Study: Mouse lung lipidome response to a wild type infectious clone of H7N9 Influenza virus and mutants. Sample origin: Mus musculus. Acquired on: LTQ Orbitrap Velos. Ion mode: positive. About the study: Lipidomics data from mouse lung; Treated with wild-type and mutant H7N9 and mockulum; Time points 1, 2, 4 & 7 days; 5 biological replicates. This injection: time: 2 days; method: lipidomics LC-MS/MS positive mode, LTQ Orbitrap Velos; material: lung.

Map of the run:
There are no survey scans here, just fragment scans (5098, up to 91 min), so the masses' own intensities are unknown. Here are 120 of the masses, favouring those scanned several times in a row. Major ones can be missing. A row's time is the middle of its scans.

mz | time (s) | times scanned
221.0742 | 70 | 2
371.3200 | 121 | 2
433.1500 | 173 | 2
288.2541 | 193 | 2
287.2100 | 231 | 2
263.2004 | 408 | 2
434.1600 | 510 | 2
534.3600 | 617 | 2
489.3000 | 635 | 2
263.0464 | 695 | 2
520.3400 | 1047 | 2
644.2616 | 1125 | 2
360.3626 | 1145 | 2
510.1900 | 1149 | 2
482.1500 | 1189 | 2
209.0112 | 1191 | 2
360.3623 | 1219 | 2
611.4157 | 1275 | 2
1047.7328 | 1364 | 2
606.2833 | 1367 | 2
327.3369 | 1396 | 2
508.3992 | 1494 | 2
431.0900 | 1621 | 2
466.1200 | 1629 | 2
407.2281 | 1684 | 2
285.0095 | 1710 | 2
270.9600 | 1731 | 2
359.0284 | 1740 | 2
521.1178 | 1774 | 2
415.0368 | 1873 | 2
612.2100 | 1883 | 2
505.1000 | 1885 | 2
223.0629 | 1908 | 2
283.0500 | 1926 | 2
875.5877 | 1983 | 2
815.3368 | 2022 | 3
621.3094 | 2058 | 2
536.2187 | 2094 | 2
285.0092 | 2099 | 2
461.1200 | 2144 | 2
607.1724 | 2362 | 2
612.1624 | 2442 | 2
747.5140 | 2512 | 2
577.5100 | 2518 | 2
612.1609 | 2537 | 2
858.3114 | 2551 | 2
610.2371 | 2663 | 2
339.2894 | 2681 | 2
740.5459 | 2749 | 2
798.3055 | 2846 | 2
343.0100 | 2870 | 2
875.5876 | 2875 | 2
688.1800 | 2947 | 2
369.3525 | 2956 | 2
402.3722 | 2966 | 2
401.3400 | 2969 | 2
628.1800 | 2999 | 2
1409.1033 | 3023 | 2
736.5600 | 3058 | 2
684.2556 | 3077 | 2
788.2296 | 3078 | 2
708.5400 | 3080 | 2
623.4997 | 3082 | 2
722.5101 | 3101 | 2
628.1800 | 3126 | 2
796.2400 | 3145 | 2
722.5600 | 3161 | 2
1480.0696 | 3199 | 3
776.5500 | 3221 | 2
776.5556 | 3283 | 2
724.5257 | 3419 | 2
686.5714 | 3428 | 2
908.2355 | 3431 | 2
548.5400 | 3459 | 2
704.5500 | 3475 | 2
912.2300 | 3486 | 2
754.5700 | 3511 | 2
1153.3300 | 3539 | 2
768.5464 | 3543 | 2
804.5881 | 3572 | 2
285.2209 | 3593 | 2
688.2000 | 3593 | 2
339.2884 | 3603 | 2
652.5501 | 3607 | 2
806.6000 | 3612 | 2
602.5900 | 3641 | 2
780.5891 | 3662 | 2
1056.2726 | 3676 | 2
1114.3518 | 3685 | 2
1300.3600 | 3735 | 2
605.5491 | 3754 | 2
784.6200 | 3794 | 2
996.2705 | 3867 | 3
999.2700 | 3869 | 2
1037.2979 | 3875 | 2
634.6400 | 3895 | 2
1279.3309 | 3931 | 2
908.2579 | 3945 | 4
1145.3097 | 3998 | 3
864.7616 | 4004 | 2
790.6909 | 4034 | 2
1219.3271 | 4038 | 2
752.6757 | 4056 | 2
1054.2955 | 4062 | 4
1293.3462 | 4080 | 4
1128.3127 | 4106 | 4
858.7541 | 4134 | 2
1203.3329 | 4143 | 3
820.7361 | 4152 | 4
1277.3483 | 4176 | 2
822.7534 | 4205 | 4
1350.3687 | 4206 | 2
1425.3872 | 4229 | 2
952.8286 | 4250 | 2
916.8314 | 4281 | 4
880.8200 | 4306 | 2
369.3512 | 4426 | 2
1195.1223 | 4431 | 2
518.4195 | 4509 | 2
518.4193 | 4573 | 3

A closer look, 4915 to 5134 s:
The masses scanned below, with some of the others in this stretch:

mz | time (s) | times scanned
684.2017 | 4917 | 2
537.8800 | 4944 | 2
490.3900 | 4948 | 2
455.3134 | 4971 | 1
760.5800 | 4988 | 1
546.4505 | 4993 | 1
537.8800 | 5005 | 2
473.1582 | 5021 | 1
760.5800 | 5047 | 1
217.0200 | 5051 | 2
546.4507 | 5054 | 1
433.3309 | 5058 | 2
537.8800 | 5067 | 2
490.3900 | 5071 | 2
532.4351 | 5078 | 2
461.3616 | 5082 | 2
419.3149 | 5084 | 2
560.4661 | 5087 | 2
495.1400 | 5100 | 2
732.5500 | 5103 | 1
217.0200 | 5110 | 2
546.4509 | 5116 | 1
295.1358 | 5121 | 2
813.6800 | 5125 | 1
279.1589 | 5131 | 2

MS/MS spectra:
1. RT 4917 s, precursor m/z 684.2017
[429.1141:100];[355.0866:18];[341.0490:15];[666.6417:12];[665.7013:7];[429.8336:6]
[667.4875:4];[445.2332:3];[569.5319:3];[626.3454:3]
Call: Likely siloxane background ion. A better scan would help confirm this.

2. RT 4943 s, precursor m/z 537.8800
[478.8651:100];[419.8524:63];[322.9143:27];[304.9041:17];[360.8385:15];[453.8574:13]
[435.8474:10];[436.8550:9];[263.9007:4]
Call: Likely inorganic or metal-containing ion.

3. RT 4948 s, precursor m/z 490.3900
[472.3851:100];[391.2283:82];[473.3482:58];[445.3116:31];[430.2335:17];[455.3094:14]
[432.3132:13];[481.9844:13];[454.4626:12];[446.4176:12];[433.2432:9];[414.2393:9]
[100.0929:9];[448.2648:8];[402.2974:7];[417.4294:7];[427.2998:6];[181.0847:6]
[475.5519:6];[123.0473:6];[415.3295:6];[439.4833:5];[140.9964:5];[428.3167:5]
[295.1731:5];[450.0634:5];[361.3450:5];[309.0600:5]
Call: Ion formula probably C30H52NO4+. A better scan would help confirm this.

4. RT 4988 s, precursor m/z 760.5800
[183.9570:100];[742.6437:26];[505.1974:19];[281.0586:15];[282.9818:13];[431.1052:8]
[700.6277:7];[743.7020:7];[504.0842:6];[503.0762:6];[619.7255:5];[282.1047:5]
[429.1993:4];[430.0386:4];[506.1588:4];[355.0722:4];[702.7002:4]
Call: Ion formula probably C42H83NO8P+. A better scan would help confirm this.

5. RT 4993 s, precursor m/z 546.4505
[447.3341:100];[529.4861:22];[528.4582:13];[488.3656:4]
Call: Ion formula probably C34H60NO4+. A better scan would help confirm this.
Peak formulas, by exact mass:
  447.3341: C27H45NO4+•

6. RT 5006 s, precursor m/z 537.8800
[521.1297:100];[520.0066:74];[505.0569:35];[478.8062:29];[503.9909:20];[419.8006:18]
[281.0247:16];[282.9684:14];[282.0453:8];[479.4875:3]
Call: Likely inorganic or metal-containing ion. A better scan would help confirm this.

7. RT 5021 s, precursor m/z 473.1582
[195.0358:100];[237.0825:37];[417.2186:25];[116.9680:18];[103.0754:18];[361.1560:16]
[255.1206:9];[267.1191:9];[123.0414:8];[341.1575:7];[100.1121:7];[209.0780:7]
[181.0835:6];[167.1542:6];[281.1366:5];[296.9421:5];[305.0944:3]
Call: Fragments with one fitting formula: 167.1542 C10H19N2+, 103.0754 C5H11O2+, 100.1121 C6H14N+. No formula scored well. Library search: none.

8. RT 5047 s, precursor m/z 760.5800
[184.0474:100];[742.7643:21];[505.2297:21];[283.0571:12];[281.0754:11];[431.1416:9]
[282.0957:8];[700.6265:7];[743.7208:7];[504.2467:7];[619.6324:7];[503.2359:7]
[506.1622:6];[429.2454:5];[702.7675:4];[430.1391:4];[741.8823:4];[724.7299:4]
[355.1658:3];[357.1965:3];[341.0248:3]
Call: Ion formula probably C42H83NO8P+. A better scan would help confirm this. Much of the strong signal is not assigned to this ion.

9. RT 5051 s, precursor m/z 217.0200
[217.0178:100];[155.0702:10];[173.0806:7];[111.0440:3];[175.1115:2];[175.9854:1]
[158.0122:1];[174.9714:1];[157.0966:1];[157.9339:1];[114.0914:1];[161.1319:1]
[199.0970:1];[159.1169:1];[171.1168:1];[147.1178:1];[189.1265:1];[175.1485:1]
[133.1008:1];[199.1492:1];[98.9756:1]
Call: No formula scored well. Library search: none.

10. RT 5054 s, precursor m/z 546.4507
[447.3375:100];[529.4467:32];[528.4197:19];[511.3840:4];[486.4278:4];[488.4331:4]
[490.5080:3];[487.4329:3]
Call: Ion formula probably C34H60NO4+. A better scan would help confirm this.

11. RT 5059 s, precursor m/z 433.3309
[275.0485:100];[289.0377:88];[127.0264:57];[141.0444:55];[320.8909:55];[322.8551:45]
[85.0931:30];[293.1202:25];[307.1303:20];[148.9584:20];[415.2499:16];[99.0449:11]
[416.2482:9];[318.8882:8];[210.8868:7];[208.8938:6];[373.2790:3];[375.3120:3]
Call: Fragments with one fitting formula: 141.0444 C9H5N2+, 99.0449 C5H7O2+. No formula scored well. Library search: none.

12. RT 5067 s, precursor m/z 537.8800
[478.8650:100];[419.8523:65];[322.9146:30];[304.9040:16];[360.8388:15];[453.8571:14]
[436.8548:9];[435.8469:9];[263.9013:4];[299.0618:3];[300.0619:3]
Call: Likely inorganic or metal-containing ion.

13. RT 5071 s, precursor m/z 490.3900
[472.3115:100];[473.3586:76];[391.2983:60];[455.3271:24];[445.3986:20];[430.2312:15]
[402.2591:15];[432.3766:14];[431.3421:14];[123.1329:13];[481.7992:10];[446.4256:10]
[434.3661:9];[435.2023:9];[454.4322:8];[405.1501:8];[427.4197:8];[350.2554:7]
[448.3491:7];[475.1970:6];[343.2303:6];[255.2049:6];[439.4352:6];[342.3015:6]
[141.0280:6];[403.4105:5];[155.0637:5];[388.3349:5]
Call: Ion formula probably C30H52NO4+. A better scan would help confirm this.

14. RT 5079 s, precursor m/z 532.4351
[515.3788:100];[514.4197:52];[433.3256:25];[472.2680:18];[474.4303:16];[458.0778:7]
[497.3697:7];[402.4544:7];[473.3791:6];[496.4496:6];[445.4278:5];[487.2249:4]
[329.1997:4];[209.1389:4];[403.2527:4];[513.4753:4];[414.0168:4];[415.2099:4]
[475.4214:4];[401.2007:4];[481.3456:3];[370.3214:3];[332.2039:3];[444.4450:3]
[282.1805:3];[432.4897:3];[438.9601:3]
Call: Ion formula probably C33H58NO4+.

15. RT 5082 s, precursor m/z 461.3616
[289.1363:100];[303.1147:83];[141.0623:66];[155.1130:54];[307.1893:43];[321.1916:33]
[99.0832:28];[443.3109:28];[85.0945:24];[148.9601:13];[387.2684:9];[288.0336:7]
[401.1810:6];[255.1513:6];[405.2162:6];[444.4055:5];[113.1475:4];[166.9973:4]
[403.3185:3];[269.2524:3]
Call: The ion is C29H49O4+. A better scan would help confirm this. Much of the strong signal is not assigned to this ion.

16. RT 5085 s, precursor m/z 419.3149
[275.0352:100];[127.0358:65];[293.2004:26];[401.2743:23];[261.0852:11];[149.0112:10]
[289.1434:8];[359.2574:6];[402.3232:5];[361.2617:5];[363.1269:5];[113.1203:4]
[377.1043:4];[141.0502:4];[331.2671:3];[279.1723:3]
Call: Ion formula probably C26H43O4+. Much of the strong signal is not assigned to this ion.

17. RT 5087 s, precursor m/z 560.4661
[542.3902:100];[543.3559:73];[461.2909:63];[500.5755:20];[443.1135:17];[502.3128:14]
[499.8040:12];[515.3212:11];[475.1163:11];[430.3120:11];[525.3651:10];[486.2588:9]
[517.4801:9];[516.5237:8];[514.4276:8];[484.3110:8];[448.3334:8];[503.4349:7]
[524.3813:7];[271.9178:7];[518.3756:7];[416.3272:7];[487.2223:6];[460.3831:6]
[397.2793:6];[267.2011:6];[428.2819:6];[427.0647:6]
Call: Ion formula probably C35H62NO4+. A better scan would help confirm this. Much of the strong signal is not assigned to this ion.

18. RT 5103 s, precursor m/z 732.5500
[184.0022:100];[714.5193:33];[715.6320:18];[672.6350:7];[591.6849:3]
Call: Candidate ion formulas, none certain: C40H79NO8P+ 0.24. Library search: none.

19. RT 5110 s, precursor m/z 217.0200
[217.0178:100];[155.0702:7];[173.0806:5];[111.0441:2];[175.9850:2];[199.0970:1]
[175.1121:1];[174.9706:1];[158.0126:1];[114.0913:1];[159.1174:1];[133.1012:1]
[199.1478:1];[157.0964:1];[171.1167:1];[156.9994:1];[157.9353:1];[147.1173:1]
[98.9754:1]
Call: No formula scored well. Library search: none.

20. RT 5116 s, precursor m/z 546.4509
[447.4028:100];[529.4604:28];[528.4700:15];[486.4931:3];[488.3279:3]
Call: Ion formula probably C34H60NO4+. A better scan would help confirm this.

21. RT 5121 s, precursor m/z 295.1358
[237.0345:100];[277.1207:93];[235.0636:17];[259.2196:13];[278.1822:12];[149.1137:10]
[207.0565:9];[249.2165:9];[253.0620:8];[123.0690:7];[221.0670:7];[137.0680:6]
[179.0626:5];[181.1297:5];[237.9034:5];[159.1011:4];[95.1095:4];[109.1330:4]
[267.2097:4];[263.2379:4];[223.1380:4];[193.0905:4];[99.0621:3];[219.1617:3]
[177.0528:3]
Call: Likely siloxane background ion. A better scan would help confirm this.

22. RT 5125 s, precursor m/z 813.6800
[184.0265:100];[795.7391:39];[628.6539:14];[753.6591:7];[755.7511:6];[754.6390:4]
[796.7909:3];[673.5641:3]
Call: Ion formula probably C47H94N2O6P+. A better scan would help confirm this.

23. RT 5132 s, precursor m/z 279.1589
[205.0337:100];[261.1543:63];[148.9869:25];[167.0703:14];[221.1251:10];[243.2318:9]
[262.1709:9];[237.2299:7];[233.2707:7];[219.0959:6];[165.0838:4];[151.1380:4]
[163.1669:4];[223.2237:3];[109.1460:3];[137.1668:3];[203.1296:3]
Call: Ion formula probably C16H23O4+. Much of the strong signal is not assigned to this ion.

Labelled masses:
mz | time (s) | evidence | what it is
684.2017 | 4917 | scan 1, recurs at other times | probably a siloxane background ion (perhaps background, or a peak's tail)
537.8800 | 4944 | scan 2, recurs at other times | probably an inorganic or metal-containing ion (perhaps background, or a peak's tail)
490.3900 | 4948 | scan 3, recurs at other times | tentatively C30H52NO4+ (perhaps background, or a peak's tail)
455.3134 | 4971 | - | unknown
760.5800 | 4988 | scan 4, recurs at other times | tentatively C42H83NO8P+ (perhaps background, or a peak's tail)
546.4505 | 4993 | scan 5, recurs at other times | tentatively C34H60NO4+ (perhaps background, or a peak's tail)
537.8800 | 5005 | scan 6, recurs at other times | probably an inorganic or metal-containing ion (perhaps background, or a peak's tail)
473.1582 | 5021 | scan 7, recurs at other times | unknown (perhaps background, or a peak's tail)
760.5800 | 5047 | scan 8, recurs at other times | tentatively C42H83NO8P+ (the spectrum may be mixed) (perhaps background, or a peak's tail)
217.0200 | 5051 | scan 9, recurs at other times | unknown (perhaps background, or a peak's tail)
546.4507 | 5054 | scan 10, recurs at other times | tentatively C34H60NO4+ (perhaps background, or a peak's tail)
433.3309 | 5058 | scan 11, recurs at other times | unknown (perhaps background, or a peak's tail)
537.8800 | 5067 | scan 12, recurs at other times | probably an inorganic or metal-containing ion (perhaps background, or a peak's tail)
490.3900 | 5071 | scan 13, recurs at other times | tentatively C30H52NO4+ (perhaps background, or a peak's tail)
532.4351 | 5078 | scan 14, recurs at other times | tentatively C33H58NO4+ (perhaps background, or a peak's tail)
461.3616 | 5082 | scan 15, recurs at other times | probably C29H49O4+ (the spectrum may be mixed) (perhaps background, or a peak's tail)
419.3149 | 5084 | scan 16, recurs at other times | tentatively C26H43O4+ (the spectrum may be mixed) (perhaps background, or a peak's tail)
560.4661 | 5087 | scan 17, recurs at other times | tentatively C35H62NO4+ (the spectrum may be mixed) (perhaps background, or a peak's tail)
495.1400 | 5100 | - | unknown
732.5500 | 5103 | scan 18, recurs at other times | unknown (perhaps background, or a peak's tail)
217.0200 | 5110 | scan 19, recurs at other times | unknown (perhaps background, or a peak's tail)
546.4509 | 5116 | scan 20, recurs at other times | tentatively C34H60NO4+ (perhaps background, or a peak's tail)
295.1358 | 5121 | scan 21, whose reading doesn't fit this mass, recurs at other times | unknown (perhaps background, or a peak's tail)
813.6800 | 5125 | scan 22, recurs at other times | tentatively C47H94N2O6P+ (perhaps background, or a peak's tail)
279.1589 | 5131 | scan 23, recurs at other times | tentatively C16H23O4+ (the spectrum may be mixed) (perhaps background, or a peak's tail)